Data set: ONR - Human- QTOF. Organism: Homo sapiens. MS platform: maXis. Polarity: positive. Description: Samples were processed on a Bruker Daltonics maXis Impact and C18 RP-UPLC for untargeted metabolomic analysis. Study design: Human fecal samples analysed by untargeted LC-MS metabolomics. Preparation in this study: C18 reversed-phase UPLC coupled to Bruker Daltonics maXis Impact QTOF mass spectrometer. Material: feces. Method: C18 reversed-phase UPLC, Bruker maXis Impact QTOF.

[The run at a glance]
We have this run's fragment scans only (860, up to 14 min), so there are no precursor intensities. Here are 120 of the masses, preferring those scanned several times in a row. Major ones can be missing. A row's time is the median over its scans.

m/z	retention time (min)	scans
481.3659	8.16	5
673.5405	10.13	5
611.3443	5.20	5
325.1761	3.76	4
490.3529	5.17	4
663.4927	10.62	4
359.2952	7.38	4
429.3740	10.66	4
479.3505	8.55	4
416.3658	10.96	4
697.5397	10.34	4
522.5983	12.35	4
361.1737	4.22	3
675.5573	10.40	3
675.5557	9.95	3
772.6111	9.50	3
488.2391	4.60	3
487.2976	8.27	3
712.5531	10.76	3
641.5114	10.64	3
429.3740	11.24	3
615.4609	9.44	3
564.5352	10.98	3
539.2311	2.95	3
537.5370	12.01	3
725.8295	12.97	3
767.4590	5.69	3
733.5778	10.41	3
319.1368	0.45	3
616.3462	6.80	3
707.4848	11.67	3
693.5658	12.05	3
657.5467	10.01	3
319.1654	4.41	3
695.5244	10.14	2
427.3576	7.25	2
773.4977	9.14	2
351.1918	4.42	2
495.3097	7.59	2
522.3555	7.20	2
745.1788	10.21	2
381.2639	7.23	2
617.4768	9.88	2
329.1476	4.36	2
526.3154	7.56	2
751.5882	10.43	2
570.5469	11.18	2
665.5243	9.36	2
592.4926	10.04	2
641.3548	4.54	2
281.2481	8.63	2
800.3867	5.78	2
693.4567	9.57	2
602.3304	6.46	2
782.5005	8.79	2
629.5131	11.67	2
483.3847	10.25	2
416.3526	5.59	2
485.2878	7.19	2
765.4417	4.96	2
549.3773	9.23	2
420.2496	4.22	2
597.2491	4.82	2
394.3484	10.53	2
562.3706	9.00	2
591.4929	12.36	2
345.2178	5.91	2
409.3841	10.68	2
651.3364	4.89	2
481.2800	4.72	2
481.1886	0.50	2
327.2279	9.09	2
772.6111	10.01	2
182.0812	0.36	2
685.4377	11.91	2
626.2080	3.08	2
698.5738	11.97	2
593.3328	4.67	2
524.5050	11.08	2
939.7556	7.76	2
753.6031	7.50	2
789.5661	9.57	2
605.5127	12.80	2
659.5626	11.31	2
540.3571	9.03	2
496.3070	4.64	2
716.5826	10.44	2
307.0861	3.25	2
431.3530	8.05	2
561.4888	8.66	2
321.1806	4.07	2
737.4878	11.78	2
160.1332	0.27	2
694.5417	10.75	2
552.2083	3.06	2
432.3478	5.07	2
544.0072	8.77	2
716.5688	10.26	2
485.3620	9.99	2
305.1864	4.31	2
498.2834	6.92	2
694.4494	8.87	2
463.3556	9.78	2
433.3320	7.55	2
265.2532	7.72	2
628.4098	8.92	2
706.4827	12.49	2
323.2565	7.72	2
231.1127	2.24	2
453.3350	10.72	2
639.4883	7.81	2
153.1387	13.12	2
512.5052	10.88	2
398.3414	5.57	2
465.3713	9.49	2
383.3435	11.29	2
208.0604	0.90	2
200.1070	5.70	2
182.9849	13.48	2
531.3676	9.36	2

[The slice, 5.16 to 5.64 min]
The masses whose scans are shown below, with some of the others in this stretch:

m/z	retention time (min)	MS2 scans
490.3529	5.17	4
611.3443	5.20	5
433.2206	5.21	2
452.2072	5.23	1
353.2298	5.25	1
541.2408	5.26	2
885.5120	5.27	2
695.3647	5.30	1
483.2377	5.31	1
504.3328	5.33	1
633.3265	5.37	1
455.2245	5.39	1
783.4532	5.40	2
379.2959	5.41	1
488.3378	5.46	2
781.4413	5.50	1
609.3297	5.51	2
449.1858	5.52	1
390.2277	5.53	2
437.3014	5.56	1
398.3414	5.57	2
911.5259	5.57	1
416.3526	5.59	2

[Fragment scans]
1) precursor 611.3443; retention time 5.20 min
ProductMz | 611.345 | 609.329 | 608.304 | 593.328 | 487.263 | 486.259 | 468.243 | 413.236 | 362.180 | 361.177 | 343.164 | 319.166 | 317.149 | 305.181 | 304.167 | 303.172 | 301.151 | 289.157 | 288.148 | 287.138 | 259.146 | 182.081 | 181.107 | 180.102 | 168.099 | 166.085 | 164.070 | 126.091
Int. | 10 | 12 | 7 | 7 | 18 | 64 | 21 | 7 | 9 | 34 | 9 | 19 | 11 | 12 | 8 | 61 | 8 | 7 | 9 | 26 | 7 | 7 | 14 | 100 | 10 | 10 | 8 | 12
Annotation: Ion C33H47N4O7+, likely [M+H]+ of C33H46N4O7; structure open. Likely class: Tetrapyrroles and derivatives.
Peaks:
  611.345 C33H47N4O7+ (precursor)
  486.259 C26H36N3O6+
  468.243 C30H32N2O3+•
  361.177 C19H25N2O5+
  319.166 C17H23N2O4+
  317.149 C17H21N2O4+
  305.181 C12H25N4O5+
  303.172 C17H23N2O3+
  301.151 C12H21N4O5+
  287.138 C13H21NO6+•
  182.081 C9H12NO3+
  180.102 C10H14NO2+
  168.099 C4H14N3O4+
  166.085 C7H10N4O+•

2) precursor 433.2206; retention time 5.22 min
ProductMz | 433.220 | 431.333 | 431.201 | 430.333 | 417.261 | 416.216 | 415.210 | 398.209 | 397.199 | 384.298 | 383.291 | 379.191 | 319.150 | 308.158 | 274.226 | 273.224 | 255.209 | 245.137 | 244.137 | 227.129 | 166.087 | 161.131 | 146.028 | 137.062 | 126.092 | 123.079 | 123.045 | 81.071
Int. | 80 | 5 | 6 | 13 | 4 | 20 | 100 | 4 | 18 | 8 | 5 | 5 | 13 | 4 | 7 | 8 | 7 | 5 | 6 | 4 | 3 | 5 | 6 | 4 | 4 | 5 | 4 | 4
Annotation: Losses from the precursor: H2O to 415.210, 2 H2O to 397.199.

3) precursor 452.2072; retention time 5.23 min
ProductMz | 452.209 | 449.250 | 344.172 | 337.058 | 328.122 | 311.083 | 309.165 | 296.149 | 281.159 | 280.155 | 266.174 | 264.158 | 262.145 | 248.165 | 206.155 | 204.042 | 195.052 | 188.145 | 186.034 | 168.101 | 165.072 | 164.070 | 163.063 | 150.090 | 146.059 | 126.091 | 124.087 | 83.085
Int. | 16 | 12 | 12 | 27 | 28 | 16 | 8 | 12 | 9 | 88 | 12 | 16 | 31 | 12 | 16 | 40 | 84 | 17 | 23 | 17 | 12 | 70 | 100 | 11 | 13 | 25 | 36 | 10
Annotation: Fragments with one fitting formula: 124.087 C6H10N3+, 83.085 C6H11+.

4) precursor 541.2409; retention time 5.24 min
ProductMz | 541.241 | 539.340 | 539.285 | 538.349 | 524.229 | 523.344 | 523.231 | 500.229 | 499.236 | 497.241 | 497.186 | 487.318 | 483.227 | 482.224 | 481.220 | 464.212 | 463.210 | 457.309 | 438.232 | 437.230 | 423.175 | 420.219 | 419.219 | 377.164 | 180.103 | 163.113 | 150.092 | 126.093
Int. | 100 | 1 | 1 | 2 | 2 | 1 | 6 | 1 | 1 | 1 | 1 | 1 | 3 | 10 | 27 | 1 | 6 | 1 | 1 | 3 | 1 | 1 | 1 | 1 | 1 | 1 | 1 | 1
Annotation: Ion C28H38NaO9+, likely [M+Na]+ of C28H38O9; structure open.
Peaks:
  541.241 C28H38NaO9+ (precursor)
  523.231 C28H36NaO8+ (H2O lost)
  481.220 C26H34NaO7+ (C2H4O2 lost)
  437.230 C25H34NaO5+

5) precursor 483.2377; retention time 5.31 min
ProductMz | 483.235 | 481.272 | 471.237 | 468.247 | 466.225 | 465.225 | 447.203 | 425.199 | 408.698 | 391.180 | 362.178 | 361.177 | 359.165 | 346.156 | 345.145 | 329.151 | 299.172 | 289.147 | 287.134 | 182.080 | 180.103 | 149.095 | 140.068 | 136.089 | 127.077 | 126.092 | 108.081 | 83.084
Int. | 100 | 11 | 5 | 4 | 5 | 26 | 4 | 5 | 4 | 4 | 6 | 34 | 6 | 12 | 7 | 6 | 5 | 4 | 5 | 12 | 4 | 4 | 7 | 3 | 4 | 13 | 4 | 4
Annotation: Ion formula probably C26H36NaO7+. Another ion of the same compound would help confirm this.

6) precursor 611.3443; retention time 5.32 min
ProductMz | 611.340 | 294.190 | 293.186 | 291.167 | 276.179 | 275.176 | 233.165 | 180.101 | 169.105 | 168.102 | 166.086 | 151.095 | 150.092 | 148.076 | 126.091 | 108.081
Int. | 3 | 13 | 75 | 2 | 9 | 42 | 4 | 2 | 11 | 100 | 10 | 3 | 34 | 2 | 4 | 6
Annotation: Ion formula probably C33H47N4O7+. Likely class: Tetrapyrroles and derivatives.
Peaks:
  611.340 C33H47N4O7+ (precursor)
  293.186 C16H25N2O3+
  275.176 C16H23N2O2+
  233.165 C14H21N2O+
  168.102 C9H14NO2+
  166.086 C9H12NO2+
  150.092 C9H12NO+
  108.081 C7H10N+

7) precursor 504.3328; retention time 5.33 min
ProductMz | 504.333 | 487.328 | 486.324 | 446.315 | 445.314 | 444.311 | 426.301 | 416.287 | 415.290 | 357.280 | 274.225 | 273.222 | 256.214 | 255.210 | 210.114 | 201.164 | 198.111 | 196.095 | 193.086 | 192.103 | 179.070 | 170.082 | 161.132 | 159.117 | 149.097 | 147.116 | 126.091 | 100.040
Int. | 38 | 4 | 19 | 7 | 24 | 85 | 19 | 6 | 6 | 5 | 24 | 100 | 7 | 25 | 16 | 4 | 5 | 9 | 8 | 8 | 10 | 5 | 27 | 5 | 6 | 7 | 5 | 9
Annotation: Ion C29H46NO6+, likely [M+H]+ of C29H45NO6; structure open. Likely class: Steroids and steroid derivatives.
Peaks:
  504.333 C29H46NO6+ (precursor)
  486.324 C29H44NO5+ (H2O lost)
  444.311 C27H42NO4+ (C2H4O2 lost)
  426.301 C27H40NO3+ (C2H6O3 lost)
  357.280 C24H37O2+
  273.222 C19H29O+
  255.210 C19H27+
  201.164 C15H21+
  193.086 C11H13O3+
  192.103 C11H14NO2+
  179.070 C10H11O3+
  170.082 C8H12NO3+
  161.132 C12H17+
  159.117 C12H15+
  149.097 C10H13O+
  126.091 C7H12NO+
  100.040 C4H6NO2+
Ranked candidates for C29H45NO6 [M+H]+:
  CC(=O)OC1CC(C(=O)O)CNC12OC1CC3C4CCC5CC(O)CCC5(C)C4CCC3(C)C1C2C (in silico): 0.11
  other: 0.89

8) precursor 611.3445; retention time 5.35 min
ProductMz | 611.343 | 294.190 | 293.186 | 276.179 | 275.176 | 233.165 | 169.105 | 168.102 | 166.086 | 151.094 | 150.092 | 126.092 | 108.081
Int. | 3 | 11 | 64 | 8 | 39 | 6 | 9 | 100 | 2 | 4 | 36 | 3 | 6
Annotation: Ion formula probably C33H47N4O7+. A better scan would help confirm this.
Peaks:
  611.343 C33H47N4O7+ (precursor)
  293.186 C16H25N2O3+
  275.176 C16H23N2O2+
  233.165 C14H21N2O+
  168.102 C9H14NO2+
  150.092 C9H12NO+
  108.081 C7H10N+

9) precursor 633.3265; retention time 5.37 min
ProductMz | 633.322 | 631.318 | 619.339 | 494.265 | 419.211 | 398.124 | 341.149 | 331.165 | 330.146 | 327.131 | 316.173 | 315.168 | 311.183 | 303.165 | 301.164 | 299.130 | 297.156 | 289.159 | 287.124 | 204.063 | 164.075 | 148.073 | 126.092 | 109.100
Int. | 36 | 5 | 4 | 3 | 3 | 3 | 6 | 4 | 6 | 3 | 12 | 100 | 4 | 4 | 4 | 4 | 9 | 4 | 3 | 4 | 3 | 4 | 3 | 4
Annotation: Ion C33H46N4NaO7+, likely [M+Na]+ of C33H46N4O7; structure open. Likely class: Tetrapyrroles and derivatives. Another ion of the same compound would help confirm this.
Peaks:
  331.165 C18H23N2O4+
  303.165 C10H24N4NaO5+
  299.130 C19H15N4+
  297.156 C13H21N4O4+
  109.100 C8H13+

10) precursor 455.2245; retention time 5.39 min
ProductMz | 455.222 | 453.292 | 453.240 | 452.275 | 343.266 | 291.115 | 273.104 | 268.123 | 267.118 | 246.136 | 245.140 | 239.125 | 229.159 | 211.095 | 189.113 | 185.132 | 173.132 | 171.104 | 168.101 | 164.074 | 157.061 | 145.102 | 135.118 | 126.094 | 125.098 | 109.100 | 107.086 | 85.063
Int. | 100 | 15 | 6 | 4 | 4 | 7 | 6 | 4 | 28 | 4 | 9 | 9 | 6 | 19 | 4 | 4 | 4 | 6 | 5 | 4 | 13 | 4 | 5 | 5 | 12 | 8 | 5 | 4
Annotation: Fragments with one fitting formula: 173.132 C13H17+, 157.061 C6H9N2O3+, 145.102 C11H13+, 107.086 C8H11+.

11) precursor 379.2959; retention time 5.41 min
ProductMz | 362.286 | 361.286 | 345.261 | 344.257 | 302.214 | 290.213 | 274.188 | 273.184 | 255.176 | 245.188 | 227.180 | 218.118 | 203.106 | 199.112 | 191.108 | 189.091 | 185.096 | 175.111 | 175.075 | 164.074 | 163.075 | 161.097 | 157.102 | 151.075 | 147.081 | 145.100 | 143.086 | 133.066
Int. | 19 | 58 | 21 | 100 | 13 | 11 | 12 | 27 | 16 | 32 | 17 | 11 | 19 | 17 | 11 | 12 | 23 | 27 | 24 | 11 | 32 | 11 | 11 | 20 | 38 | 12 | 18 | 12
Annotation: Ion formula probably C22H39N2O3+.
Peaks:
  361.286 C22H37N2O2+ (H2O lost)
  344.257 C22H34NO2+ (H2O + NH3 lost)
  290.213 C18H28NO2+ (C4H11NO lost)
  199.112 C14H15O+
  189.091 C12H13O2+
  185.096 C13H13O+
  175.111 C12H15O+
  163.075 C10H11O2+
  161.097 C11H13O+
  157.102 C12H13+
  151.075 C9H11O2+
  147.081 C10H11O+
  143.086 C11H11+
  133.066 C9H9O+

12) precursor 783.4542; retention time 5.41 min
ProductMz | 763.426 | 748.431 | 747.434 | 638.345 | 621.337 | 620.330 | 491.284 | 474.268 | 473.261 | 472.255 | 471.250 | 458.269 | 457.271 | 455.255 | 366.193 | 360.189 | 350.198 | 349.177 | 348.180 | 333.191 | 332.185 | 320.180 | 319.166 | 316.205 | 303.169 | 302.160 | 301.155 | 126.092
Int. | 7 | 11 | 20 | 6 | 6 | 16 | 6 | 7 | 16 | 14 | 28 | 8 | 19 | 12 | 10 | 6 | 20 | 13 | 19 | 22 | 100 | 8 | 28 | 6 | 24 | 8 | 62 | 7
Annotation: Losses from the precursor: 2 H2O to 747.434. Fragments with one fitting formula: 126.092 C7H12NO+.

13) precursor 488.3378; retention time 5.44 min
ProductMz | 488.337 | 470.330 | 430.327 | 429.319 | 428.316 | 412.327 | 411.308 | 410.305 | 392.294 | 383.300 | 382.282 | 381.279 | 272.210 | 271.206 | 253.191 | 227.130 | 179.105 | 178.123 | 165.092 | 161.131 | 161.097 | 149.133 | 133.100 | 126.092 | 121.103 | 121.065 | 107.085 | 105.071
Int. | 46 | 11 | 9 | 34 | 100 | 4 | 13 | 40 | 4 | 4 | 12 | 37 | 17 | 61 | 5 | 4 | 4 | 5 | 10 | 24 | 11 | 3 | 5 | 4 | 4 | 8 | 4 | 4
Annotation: Ion C29H46NO5+, likely [M+H]+ of C29H45NO5; structure open. Likely class: Steroids and steroid derivatives.
Peaks:
  488.337 C29H46NO5+ (precursor)
  428.316 C27H42NO3+ (C2H4O2 lost)
  410.305 C27H40NO2+ (C2H6O3 lost)
  381.279 C26H37O2+
  271.206 C19H27O+
  178.123 C11H16NO+
  161.097 C11H13O+
  121.065 C8H9O+

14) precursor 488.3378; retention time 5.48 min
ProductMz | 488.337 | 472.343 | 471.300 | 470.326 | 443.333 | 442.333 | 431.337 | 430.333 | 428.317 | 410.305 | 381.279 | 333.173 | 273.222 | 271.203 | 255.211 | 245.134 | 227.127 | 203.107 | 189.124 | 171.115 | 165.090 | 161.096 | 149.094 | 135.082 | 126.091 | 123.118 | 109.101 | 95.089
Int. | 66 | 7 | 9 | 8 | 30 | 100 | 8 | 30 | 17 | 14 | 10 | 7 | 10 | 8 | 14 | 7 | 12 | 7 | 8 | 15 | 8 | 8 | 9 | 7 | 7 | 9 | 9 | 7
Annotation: Composition C29H46NO5+; not identified further.
Peaks:
  488.337 C29H46NO5+ (precursor)
  470.326 C29H44NO4+ (H2O lost)
  442.333 C28H44NO3+ (CH2O2 lost)
  430.333 C27H44NO3+ (C2H2O2 lost)
  428.317 C27H42NO3+ (C2H4O2 lost)
  410.305 C27H40NO2+ (C2H6O3 lost)
  381.279 C26H37O2+
  273.222 C19H29O+
  255.211 C19H27+
  227.127 C12H19O4+
  203.107 C13H15O2+
  161.096 C11H13O+
  126.091 C7H12NO+
  123.118 C9H15+
  109.101 C8H13+

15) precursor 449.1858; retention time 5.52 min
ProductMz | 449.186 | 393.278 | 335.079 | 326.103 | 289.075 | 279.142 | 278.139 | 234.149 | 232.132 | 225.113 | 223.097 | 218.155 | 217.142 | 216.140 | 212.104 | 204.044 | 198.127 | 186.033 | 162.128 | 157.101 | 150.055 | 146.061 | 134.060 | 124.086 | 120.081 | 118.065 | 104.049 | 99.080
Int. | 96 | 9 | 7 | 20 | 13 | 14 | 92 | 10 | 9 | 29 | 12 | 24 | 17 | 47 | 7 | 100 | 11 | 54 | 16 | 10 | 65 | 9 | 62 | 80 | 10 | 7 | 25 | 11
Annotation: Ion C21H29N4O5S+, likely [M+H]+ of C21H28N4O5S; structure open. A better scan would help confirm this.
Peaks:
  449.186 C21H29N4O5S+ (precursor)
  326.103 C18H16NO5+
  289.075 C13H13N4O2S+
  278.139 C15H20NO4+
  234.149 C14H20NO2+
  218.155 C14H20NO+
  216.140 C14H18NO+
  212.104 C9H14N3O3+
  198.127 C14H16N+
  162.128 C11H16N+
  157.101 C12H13+
  150.055 C8H8NO2+
  146.061 C9H8NO+
  134.060 C8H8NO+
  124.086 C6H10N3+
  120.081 C8H10N+
  118.065 C8H8N+
  104.049 C7H6N+
  99.080 C6H11O+

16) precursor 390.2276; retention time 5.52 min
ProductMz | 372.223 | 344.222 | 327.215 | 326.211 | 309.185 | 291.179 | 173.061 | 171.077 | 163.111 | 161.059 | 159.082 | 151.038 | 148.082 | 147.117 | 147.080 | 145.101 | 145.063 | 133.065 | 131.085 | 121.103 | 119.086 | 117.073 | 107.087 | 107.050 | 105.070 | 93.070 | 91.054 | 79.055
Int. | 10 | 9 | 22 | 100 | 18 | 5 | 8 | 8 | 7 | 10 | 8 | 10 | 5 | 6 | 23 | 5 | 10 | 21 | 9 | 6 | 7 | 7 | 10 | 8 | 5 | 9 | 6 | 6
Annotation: Losses from the precursor: CH2O2 + H2O to 326.211. Fragments with one fitting formula: 171.077 C7H11N2O3+, 147.117 C11H15+, 145.101 C11H13+, 105.070 C8H9+, 93.070 C7H9+, 91.054 C7H7+, 79.055 C6H7+.

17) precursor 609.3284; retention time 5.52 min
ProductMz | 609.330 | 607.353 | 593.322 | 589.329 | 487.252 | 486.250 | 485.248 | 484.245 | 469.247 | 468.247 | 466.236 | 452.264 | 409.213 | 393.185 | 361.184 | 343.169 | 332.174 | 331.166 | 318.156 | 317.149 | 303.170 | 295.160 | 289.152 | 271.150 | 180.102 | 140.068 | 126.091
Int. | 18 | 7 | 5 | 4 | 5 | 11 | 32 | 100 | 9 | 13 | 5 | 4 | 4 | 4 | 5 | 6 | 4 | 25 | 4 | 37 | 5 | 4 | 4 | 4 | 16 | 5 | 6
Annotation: Ion C33H45N4O7+, likely [M+H]+ of C33H44N4O7; structure open. Likely class: Tetrapyrroles and derivatives. A better scan would help confirm this.
Peaks:
  609.330 C33H45N4O7+ (precursor)
  484.245 C26H34N3O6+
  409.213 C24H29N2O4+
  343.169 C24H23O2+
  331.166 C18H23N2O4+
  317.149 C17H21N2O4+
  303.170 C17H23N2O3+
  180.102 C10H14NO2+
  126.091 C7H12NO+

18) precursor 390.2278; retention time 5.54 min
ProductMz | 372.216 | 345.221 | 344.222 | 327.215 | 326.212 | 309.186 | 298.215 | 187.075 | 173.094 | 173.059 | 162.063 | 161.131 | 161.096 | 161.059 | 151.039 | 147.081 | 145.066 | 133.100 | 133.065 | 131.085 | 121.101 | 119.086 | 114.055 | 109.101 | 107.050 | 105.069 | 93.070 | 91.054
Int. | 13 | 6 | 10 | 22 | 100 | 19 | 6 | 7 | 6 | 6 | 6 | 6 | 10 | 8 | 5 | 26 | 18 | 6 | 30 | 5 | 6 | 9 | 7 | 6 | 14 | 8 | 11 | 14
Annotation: Composition C22H32NO5+; not identified further.
Peaks:
  372.216 C22H30NO4+ (H2O lost)
  344.222 C21H30NO3+ (CH2O2 lost)
  326.212 C21H28NO2+ (CH2O2 + H2O lost)
  309.186 C21H25O2+
  187.075 C12H11O2+
  173.059 C11H9O2+
  161.096 C11H13O+
  151.039 C8H7O3+
  147.081 C10H11O+
  145.066 C10H9O+
  133.065 C9H9O+
  131.085 C10H11+
  121.101 C9H13+
  119.086 C9H11+
  114.055 C5H8NO2+
  109.101 C8H13+
  107.050 C7H7O+
  93.070 C7H9+
  91.054 C7H7+

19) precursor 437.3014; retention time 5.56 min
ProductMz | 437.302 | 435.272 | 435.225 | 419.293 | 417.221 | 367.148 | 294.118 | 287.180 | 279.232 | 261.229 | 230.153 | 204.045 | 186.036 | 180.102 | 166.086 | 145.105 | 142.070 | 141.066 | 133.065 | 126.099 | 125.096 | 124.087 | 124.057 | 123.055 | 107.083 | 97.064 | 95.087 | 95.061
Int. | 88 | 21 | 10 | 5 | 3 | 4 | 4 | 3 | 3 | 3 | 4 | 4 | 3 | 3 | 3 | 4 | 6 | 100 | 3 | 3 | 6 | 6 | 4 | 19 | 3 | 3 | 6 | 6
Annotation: Formula candidates: C24H41N2O5+ 0.89. Top candidate: [M+H]+ of C24H40N2O5. If C24H41N2O5+: assigned product ions: 419.293 C24H39N2O4+, 141.066 C6H9N2O2+, 125.096 C8H13O+, 123.055 C6H7N2O+, 95.061 C5H7N2+.

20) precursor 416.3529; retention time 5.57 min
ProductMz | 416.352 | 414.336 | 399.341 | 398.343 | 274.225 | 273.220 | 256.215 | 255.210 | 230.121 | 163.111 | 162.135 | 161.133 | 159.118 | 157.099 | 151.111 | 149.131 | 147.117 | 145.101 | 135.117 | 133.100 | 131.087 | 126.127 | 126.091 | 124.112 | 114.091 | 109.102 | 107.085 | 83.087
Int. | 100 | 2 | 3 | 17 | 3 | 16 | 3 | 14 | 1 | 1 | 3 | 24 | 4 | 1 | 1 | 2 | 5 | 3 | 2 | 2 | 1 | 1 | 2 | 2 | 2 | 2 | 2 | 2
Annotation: Tentative: Tomatidine (C27H45NO2, [M+H]+), CC1CCC2(NC1)OC1CC3C4CCC5CC(O)CCC5(C)C4CCC3(C)C1C2C, or a close isomer.
Peaks:
  416.352 C27H46NO2+ (precursor)
  398.343 C27H44NO+ (H2O lost)
  273.220 C19H29O+
  255.210 C19H27+
  161.133 C12H17+
  159.118 C12H15+
  147.117 C11H15+
  145.101 C11H13+
  135.117 C10H15+
  126.127 C8H16N+
  124.112 C8H14N+
  114.091 C6H12NO+
  107.085 C8H11+

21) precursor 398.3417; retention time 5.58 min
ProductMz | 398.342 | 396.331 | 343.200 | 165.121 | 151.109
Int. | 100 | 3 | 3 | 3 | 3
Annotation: Ion formula probably C27H44NO+.

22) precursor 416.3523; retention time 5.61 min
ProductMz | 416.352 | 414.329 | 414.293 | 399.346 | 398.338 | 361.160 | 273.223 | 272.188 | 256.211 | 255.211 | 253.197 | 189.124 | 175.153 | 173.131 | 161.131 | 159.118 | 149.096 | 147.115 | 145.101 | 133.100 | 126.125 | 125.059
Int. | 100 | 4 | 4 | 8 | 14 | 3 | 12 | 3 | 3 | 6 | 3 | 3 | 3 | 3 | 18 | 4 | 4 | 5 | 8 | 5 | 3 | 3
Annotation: Composition C27H46NO2+; not identified further. A better scan would help confirm this.

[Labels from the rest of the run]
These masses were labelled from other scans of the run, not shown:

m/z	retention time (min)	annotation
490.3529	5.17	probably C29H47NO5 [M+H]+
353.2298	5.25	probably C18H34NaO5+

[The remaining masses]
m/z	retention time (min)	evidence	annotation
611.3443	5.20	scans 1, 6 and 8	probably C33H46N4O7 [M+H]+
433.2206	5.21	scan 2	unassigned
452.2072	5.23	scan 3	unassigned
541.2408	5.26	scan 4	probably C28H38O9 [M+Na]+
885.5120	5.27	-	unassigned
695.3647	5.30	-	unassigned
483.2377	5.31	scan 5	tentatively C26H36NaO7+
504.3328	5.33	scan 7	probably C29H45NO6 [M+H]+
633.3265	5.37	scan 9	probably C33H46N4O7 [M+Na]+
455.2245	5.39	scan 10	unassigned
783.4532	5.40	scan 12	unassigned
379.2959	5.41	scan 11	tentatively C22H39N2O3+
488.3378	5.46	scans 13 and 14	probably C29H45NO5 [M+H]+
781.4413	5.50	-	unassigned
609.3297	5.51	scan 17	probably C33H44N4O7 [M+H]+
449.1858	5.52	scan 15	probably C21H28N4O5S [M+H]+
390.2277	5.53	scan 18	C22H32NO5+
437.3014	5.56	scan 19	unassigned
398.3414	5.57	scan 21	tentatively C27H44NO+
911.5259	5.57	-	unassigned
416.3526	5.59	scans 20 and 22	tentatively Tomatidine or an isomer, C27H45NO2 [M+H]+